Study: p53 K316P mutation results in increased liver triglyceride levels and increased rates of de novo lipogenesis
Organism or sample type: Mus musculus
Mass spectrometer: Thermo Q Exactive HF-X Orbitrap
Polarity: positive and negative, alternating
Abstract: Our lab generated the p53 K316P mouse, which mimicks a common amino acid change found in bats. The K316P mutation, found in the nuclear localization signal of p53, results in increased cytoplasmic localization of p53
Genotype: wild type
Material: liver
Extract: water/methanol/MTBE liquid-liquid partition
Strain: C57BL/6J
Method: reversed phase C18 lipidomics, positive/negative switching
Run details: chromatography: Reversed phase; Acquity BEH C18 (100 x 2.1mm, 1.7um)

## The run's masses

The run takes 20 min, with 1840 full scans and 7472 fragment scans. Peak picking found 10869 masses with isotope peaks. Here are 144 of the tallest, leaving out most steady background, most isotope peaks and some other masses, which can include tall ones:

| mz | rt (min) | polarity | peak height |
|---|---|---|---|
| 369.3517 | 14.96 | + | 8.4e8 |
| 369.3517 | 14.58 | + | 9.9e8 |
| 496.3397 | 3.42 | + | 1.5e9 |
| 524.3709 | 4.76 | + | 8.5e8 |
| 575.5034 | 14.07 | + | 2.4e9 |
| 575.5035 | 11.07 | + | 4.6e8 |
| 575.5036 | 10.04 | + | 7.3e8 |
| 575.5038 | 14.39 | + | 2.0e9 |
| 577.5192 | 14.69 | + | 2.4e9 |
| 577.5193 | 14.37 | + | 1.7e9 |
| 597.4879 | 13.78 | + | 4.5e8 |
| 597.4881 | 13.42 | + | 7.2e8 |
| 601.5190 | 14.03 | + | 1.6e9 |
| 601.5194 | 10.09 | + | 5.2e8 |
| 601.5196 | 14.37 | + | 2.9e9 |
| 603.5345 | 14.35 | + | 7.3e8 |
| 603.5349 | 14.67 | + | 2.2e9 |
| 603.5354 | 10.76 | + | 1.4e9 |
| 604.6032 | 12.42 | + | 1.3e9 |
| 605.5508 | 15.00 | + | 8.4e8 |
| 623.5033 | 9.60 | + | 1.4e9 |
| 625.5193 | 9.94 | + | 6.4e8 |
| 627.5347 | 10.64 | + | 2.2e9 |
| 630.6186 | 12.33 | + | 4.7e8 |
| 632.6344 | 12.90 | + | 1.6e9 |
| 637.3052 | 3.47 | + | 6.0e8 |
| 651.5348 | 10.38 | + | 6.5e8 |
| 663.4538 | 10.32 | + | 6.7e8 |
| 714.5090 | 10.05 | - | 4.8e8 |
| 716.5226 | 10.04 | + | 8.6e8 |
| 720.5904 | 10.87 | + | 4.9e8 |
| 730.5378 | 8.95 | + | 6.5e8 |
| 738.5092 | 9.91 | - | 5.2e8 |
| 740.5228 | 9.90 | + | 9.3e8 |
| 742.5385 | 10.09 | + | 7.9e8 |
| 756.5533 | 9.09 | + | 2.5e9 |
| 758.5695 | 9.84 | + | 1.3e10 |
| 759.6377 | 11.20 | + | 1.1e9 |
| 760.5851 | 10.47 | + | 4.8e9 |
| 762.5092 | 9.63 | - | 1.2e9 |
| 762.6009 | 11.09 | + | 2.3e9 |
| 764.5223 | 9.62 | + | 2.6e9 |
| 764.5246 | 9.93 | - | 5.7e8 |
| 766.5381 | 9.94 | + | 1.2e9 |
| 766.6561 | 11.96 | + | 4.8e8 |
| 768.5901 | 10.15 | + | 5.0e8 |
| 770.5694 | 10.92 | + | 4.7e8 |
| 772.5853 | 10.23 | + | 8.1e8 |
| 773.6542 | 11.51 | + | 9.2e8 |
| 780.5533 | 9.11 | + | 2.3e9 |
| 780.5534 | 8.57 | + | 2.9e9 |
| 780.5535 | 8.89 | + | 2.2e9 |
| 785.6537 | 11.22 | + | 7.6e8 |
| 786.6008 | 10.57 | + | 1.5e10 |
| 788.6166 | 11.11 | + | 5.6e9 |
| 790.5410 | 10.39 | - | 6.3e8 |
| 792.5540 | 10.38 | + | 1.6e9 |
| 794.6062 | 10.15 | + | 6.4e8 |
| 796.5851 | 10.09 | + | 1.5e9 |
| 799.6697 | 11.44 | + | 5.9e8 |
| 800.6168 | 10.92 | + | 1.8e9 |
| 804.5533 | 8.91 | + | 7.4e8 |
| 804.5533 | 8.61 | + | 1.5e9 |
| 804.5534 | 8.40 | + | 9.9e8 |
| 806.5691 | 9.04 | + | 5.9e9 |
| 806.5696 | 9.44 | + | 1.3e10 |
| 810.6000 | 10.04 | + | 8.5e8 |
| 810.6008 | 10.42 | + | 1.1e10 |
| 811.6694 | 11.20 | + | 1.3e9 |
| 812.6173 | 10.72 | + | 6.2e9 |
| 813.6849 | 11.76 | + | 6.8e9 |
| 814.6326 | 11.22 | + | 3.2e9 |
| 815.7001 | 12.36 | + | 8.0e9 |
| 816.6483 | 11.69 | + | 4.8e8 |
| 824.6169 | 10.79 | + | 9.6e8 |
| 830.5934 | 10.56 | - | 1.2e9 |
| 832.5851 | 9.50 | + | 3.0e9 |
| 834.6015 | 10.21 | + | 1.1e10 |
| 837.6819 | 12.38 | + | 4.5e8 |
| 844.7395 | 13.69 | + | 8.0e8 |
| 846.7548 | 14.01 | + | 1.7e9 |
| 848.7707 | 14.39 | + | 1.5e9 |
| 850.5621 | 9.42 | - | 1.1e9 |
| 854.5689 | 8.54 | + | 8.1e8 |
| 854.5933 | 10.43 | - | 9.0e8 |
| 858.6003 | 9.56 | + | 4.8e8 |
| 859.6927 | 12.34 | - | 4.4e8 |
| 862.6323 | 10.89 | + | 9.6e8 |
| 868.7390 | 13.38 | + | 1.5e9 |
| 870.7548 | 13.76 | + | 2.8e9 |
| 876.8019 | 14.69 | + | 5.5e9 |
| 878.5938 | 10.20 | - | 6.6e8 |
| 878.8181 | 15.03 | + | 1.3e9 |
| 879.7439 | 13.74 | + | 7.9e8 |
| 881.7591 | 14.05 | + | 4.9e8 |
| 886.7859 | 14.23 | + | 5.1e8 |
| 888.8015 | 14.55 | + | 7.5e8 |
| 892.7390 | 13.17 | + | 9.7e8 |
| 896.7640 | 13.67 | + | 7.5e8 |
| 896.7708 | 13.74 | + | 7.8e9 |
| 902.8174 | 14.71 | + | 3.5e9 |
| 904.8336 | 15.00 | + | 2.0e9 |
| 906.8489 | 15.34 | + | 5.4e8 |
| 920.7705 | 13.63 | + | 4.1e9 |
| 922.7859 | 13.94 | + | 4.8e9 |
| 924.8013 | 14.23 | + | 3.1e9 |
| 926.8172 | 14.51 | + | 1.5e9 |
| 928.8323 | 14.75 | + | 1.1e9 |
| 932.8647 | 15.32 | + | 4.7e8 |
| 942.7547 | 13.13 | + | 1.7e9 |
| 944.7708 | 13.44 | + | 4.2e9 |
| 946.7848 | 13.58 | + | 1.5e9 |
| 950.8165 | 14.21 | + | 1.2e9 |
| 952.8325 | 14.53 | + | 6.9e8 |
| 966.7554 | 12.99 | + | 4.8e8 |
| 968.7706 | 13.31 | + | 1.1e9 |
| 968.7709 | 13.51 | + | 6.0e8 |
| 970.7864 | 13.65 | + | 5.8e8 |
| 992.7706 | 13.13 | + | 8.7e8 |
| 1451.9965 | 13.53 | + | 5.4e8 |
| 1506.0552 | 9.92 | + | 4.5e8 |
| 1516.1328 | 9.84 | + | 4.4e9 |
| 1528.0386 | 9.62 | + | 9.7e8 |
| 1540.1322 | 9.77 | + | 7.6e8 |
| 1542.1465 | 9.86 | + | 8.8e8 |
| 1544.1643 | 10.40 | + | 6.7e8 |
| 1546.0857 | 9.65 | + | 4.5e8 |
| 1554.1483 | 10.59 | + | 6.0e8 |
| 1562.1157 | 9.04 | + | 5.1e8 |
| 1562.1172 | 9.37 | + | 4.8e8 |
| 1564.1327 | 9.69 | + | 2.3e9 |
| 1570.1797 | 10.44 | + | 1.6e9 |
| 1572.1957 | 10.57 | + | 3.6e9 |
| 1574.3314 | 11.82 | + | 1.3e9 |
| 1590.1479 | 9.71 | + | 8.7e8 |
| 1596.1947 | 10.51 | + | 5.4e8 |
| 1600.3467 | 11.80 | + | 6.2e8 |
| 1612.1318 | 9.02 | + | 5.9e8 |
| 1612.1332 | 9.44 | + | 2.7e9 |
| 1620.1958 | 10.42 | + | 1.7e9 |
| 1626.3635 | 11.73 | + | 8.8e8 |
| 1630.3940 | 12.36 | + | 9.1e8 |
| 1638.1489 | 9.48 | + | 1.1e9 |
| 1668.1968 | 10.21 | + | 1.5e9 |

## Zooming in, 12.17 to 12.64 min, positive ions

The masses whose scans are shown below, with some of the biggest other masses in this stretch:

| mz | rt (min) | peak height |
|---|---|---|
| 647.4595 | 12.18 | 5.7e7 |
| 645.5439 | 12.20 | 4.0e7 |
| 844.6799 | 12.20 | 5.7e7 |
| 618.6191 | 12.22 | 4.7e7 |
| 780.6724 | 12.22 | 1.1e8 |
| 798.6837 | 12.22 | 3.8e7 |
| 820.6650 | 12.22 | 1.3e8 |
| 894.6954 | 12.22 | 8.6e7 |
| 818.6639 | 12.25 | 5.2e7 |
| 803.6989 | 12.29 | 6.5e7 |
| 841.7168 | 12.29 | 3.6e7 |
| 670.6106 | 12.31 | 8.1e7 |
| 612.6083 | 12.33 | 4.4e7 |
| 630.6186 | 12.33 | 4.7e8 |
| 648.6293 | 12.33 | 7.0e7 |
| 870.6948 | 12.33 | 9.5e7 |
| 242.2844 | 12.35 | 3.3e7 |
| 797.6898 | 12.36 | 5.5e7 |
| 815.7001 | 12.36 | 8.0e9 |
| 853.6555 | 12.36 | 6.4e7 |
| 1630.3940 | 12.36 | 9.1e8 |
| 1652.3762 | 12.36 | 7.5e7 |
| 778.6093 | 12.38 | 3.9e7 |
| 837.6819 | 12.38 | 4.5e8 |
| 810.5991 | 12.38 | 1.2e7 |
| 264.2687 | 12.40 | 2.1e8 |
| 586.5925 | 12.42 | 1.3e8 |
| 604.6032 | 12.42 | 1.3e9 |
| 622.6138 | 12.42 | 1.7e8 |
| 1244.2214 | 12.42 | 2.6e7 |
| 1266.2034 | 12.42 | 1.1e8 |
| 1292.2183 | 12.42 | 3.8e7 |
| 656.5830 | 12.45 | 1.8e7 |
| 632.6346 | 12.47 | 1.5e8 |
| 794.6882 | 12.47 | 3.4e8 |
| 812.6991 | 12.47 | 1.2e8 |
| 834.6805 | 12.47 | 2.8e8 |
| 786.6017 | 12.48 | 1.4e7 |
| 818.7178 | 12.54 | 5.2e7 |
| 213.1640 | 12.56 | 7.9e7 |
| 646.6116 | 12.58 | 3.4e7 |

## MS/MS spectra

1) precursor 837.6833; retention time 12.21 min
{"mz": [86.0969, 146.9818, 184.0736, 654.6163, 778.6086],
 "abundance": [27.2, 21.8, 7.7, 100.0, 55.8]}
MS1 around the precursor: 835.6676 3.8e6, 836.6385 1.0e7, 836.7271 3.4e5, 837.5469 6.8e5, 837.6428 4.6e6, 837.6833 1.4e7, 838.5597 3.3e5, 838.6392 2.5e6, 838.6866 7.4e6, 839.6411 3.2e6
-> Probably SM 42:1;O2, C47H95N2O6P, as [M+Na]+.
Assigned peaks: 86.0969 C5H12N+; 146.9818 C2H5NaO4P+; 654.6163 C42H81NNaO2+; 778.6086 C44H86NNaO6P+

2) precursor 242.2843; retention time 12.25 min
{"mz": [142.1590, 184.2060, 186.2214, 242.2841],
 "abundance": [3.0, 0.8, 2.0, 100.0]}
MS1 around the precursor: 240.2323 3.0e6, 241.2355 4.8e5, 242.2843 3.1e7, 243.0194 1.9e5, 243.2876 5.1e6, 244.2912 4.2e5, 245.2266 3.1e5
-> Likely Tetrabutylammonium, CCCC[N+](CCCC)(CCCC)CCCC or a close isomer (C16H36N, [M]+). Likely class: Organonitrogen compounds.
Ranked candidates for C16H36N [M]+: Tetrabutylammonium, CCCC[N+](CCCC)(CCCC)CCCC: 48%; none of these: 52%
Assigned peaks: 142.1590 C9H20N+; 184.2060 C12H26N+; 186.2214 C12H28N+; 242.2841 C16H36N+ precursor

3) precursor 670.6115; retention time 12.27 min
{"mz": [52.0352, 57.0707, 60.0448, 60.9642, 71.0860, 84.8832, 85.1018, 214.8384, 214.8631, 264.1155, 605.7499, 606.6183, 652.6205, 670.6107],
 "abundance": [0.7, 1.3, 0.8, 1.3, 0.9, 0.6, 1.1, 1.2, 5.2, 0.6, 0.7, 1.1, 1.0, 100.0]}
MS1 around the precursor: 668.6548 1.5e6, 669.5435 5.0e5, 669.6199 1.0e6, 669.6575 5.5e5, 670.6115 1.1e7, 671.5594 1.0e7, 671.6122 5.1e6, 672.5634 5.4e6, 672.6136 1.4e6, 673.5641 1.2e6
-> Ion formula C42H81NNaO3+; adduct and structure open. This ion alone may not settle the call.

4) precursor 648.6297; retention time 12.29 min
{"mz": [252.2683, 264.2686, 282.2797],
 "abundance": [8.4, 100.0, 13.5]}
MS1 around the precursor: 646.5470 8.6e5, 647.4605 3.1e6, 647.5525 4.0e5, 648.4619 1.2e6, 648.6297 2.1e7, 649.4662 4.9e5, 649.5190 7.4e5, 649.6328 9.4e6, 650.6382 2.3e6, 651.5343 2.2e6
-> Fragments are those of a ceramide. Mass fits Cer 18:1;O2/24:1, C42H81NO3, as [M+H]+. Double-bond positions are not determined.
Assigned peaks: 264.2686 C18H34N+; 282.2797 C18H36NO+

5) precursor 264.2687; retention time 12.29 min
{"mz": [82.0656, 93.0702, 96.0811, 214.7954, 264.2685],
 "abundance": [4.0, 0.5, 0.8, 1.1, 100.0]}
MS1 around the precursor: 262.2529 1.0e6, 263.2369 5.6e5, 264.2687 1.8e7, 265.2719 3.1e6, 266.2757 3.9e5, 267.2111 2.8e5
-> Ion formula C18H34N+; adduct and structure open. May be an in-source fragment.
Assigned peaks: 82.0656 C5H8N+; 93.0702 C7H9+; 96.0811 C6H10N+; 264.2685 C18H34N+ precursor

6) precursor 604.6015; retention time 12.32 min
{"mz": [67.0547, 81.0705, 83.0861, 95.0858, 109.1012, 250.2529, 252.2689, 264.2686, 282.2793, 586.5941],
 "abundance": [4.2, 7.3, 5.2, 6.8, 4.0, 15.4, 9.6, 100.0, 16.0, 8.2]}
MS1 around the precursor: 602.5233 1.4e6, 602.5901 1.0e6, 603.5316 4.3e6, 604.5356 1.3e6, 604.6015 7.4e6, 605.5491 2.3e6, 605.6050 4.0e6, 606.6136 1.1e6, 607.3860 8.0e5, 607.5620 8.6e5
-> Fragments are those of a ceramide. Mass fits Cer 18:1;O2/22:0, C40H79NO3, as [M+H-H2O]+.
Assigned peaks: 67.0547 C5H7+; 81.0705 C6H9+; 83.0861 C6H11+; 95.0858 C7H11+; 109.1012 C8H13+; 250.2529 C17H32N+; 252.2689 C17H34N+; 264.2686 C18H34N+; 282.2793 C18H36NO+; 586.5941 C40H76NO+

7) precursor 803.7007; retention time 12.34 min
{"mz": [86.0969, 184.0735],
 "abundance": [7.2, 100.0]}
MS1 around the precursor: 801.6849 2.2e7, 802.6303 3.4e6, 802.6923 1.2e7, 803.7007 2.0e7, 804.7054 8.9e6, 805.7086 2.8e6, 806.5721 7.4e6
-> SM 41:0;O2, C46H95N2O6P, [M+H]+; sphingomyelin by its class-specific fragments. Sum composition; the individual chains are not resolved.
Assigned peaks: 86.0969 C5H12N+; 184.0735 C5H15NO4P+

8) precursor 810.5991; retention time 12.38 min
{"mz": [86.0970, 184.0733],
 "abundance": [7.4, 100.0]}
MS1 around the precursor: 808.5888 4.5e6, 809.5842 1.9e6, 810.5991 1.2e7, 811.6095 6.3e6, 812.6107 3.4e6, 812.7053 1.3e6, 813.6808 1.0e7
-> Fragments are those of a phosphatidylcholine. Mass fits PC 38:4, C46H84NO8P, as [M+H]+. Only the total of carbons and double bonds is known.
Assigned peaks: 86.0970 C5H12N+; 184.0733 C5H15NO4P+

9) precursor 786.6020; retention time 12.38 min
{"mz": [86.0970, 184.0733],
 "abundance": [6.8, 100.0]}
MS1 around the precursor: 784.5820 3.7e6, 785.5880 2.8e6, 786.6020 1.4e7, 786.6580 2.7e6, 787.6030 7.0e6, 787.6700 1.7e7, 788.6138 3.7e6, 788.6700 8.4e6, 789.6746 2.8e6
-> PC 36:2, C44H84NO8P, [M+H]+; phosphatidylcholine by its class-specific fragments. Sum composition; the individual chains are not resolved.
Assigned peaks: 86.0970 C5H12N+; 184.0733 C5H15NO4P+

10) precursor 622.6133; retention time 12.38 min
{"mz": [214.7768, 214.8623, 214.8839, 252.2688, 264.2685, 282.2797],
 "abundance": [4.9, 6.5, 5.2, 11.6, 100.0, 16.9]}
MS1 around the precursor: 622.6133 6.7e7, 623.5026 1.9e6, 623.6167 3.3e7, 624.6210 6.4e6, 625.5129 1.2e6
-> Comes out with scan 6, and together they fit one molecule, C40H79NO3, as [M+H-H2O]+ there and [M+H]+ here. Level 3: Cer 18:1;O2/22:0 | C40H79NO3 | [M+H]+. Double-bond positions are not determined.
Assigned peaks: 252.2688 C17H34N+; 282.2797 C18H36NO+

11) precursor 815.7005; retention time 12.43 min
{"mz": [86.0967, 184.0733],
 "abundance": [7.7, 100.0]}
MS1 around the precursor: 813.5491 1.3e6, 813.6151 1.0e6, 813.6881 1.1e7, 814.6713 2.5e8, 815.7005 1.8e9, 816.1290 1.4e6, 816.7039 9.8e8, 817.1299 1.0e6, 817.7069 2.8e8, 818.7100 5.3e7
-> This mass peaks at the same time as that of scan 1, and the two masses fit one molecule, C47H95N2O6P, as [M+Na]+ there and [M+H]+ here. SM 42:1;O2, C47H95N2O6P, [M+H]+; sphingomyelin by its class-specific fragments.
Assigned peaks: 86.0967 C5H12N+; 184.0733 C5H15NO4P+

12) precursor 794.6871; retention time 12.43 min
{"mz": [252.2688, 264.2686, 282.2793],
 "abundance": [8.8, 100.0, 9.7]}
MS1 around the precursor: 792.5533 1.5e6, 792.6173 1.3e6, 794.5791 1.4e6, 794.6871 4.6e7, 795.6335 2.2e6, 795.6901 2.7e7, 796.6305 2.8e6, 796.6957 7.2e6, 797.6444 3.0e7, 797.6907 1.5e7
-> C48H92NO7+; most likely C48H93NO8 as [M+H-H2O]+. No structure assigned. Likely class: Sphingolipids.
Assigned peaks: 252.2688 C17H34N+; 264.2686 C18H34N+; 282.2793 C18H36NO+

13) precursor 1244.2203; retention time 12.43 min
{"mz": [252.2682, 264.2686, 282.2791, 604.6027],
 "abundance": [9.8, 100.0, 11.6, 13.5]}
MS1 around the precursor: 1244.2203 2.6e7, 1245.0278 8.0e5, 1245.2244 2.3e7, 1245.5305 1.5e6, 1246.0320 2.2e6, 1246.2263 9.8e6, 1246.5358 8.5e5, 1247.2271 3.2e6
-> Comes out with scan 6, and together they fit one molecule, C40H79NO3, as [M+H-H2O]+ there and [2M+H]+ here. That would make the ion C80H159N2O6+.
Assigned peaks: 264.2686 C18H34N+; 282.2791 C18H36NO+

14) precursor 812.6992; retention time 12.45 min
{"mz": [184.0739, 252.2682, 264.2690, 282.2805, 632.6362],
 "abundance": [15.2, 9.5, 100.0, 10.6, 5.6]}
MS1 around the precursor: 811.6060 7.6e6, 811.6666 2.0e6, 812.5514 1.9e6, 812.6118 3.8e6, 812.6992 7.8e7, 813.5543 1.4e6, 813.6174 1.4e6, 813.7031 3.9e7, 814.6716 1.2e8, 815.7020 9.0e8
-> hexosylceramide; HexCer 18:1;O2/24:0; C48H93NO8; [M+H]+.
Assigned peaks: 264.2690 C18H34N+; 282.2805 C18H36NO+; 632.6362 C42H82NO2+

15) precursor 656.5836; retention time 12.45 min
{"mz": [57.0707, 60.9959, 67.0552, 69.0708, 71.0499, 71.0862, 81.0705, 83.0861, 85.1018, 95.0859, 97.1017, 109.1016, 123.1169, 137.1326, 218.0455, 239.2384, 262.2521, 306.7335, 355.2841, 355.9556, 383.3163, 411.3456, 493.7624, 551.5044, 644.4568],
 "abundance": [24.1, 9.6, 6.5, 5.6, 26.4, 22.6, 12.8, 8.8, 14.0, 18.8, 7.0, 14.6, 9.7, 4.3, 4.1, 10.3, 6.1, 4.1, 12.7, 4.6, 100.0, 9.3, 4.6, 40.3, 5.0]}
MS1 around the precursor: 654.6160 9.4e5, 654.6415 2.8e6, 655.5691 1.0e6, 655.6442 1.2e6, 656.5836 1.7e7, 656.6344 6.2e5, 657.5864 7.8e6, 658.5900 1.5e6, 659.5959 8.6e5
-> C39H78NO6+; most likely C39H74O6 as [M+NH4]+. No structure assigned. Likely class: Glycerolipids.
Assigned peaks: 57.0707 C4H9+; 67.0552 C5H7+; 69.0708 C5H9+; 71.0499 C4H7O+; 71.0862 C5H11+; 81.0705 C6H9+; 83.0861 C6H11+; 85.1018 C6H13+; 95.0859 C7H11+; 97.1017 C7H13+; 109.1016 C8H13+; 123.1169 C9H15+; 137.1326 C10H17+; 239.2384 C16H31O+; 383.3163 C23H43O4+; 551.5044 C35H67O4+

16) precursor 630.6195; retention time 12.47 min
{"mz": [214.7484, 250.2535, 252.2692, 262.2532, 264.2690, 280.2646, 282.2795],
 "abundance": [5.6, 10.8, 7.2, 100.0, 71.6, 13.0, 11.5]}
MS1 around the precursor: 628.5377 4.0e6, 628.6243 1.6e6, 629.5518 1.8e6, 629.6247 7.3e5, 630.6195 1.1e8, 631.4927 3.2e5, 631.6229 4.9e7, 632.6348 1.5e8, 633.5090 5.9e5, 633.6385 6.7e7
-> Comes out with scan 4, and the two masses fit one molecule, C42H81NO3, as [M+H]+ there and [M+H-H2O]+ here. ceramide; Cer 42:2;O2; C42H81NO3; [M+H-H2O]+. Sum composition; the individual chains are not resolved.
Assigned peaks: 250.2535 C17H32N+; 252.2692 C17H34N+; 262.2532 C18H32N+; 264.2690 C18H34N+; 280.2646 C18H34NO+; 282.2795 C18H36NO+

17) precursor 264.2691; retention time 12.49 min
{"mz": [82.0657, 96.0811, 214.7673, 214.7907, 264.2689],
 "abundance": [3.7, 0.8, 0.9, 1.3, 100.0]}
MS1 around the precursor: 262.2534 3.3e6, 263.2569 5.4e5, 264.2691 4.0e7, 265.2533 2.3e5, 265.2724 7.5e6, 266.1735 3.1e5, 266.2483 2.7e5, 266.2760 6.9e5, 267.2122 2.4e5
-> Appears at about the same time as scan 6, which has this ion among its fragments, so it may be a piece formed before the scan. Going by this scan only: Ion formula C18H34N+; adduct and structure open. May be an in-source fragment.
Assigned peaks: 82.0657 C5H8N+; 96.0811 C6H10N+; 264.2689 C18H34N+ precursor

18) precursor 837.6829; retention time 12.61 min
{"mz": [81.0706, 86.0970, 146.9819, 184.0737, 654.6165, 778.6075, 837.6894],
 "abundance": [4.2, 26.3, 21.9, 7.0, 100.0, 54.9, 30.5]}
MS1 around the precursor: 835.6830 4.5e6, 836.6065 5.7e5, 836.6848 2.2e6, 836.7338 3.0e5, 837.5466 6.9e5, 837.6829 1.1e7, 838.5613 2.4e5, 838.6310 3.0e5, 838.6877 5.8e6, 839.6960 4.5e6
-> Probably SM 42:1;O2, C47H95N2O6P, as [M+Na]+.
Assigned peaks: 81.0706 C6H9+; 86.0970 C5H12N+; 146.9819 C2H5NaO4P+; 654.6165 C42H81NNaO2+; 837.6894 C47H95N2NaO6P+ precursor

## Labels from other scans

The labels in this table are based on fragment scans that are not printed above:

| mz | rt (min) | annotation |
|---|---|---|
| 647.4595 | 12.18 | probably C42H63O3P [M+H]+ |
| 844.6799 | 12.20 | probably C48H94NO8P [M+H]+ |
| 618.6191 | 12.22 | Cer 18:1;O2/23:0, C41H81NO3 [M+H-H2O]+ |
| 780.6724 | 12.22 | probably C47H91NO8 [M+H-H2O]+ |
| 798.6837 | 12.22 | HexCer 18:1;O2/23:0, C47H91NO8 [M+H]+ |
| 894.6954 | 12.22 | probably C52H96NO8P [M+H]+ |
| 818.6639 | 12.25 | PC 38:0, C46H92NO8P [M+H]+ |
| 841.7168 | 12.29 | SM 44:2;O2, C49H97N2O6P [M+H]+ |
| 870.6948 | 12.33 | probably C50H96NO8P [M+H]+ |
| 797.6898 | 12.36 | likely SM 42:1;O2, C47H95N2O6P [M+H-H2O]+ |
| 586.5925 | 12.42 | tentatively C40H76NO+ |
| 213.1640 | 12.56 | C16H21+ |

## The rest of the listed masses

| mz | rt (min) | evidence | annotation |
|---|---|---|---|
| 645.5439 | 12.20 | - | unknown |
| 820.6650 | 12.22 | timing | probably [M+Na]+ of the molecule that gives 798.6837 (HexCer 18:1;O2/23:0) |
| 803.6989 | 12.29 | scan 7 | SM 41:0;O2, C46H95N2O6P [M+H]+ |
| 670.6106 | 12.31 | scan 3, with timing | probably [M+Na]+ of the molecule that gives 648.6293 (Cer 18:1;O2/24:1) |
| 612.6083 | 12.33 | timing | probably [M+H-2H2O]+ of the molecule that gives 648.6293 (Cer 18:1;O2/24:1) |
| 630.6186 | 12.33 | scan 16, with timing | probably [M+H-H2O]+ of the molecule that gives 648.6293 (Cer 18:1;O2/24:1) |
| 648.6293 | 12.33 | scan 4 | Cer 18:1;O2/24:1, C42H81NO3 [M+H]+ |
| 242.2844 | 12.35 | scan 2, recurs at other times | likely Tetrabutylammonium or an isomer, C16H36N [M]+, usually a lab contaminant (perhaps background, or a peak's tail) |
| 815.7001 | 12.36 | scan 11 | SM 42:1;O2, C47H95N2O6P [M+H]+ |
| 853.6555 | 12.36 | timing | probably [M+K]+ of the molecule that gives 815.7001 (SM 42:1;O2) |
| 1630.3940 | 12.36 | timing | probably [2M+H]+ of the molecule that gives 815.7001 (SM 42:1;O2) |
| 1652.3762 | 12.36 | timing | probably [2M+Na]+ of the molecule that gives 815.7001 (SM 42:1;O2) |
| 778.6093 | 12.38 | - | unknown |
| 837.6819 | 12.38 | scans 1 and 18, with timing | probably [M+Na]+ of the molecule that gives 815.7001 (SM 42:1;O2) |
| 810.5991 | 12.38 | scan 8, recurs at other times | PC 38:4, C46H84NO8P [M+H]+ (perhaps background, or a peak's tail) |
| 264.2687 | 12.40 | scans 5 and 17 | C18H34N+ |
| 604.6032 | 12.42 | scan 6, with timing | probably [M+H-H2O]+ of the molecule that gives 622.6138 (Cer 18:1;O2/22:0) |
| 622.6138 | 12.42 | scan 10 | Cer 18:1;O2/22:0, C40H79NO3 [M+H]+ |
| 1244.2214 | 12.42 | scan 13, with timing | probably [2M+H]+ of the molecule that gives 622.6138 (Cer 18:1;O2/22:0) |
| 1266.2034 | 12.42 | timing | probably [2M+Na]+ of the molecule that gives 622.6138 (Cer 18:1;O2/22:0) |
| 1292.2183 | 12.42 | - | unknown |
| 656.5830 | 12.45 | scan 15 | probably C39H74O6 [M+NH4]+ |
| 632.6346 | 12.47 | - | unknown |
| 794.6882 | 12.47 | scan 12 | probably C48H93NO8 [M+H-H2O]+ |
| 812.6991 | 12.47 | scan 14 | HexCer 18:1;O2/24:0, C48H93NO8 [M+H]+ |
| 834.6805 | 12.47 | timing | probably [M+Na]+ of the molecule that gives 812.6991 (HexCer 18:1;O2/24:0) |
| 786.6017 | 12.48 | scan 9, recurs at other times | PC 36:2, C44H84NO8P [M+H]+ (perhaps background, or a peak's tail) |
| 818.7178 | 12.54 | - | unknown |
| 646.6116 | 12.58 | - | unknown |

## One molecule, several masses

- At 12.22 min, 2 masses probably come from one molecule, HexCer 18:1;O2/23:0 (C47H91NO8): 798.6837 [M+H]+ and 820.6650 [M+Na]+.
- At 12.33 min, 4 masses probably come from one molecule, Cer 18:1;O2/24:1 (C42H81NO3): 648.6293 [M+H]+, 670.6106 [M+Na]+, 630.6186 [M+H-H2O]+ and 612.6083 [M+H-2H2O]+.
- At 12.36 min, 5 masses probably come from one molecule, SM 42:1;O2 (C47H95N2O6P): 815.7001 [M+H]+, 837.6819 [M+Na]+, 853.6555 [M+K]+, 1630.3940 [2M+H]+ and 1652.3762 [2M+Na]+.
- At 12.42 min, 4 masses probably come from one molecule, Cer 18:1;O2/22:0 (C40H79NO3): 622.6138 [M+H]+, 604.6032 [M+H-H2O]+, 1244.2214 [2M+H]+ and 1266.2034 [2M+Na]+.
- At 12.47 min, 2 masses probably come from one molecule, HexCer 18:1;O2/24:0 (C48H93NO8): 812.6991 [M+H]+ and 834.6805 [M+Na]+.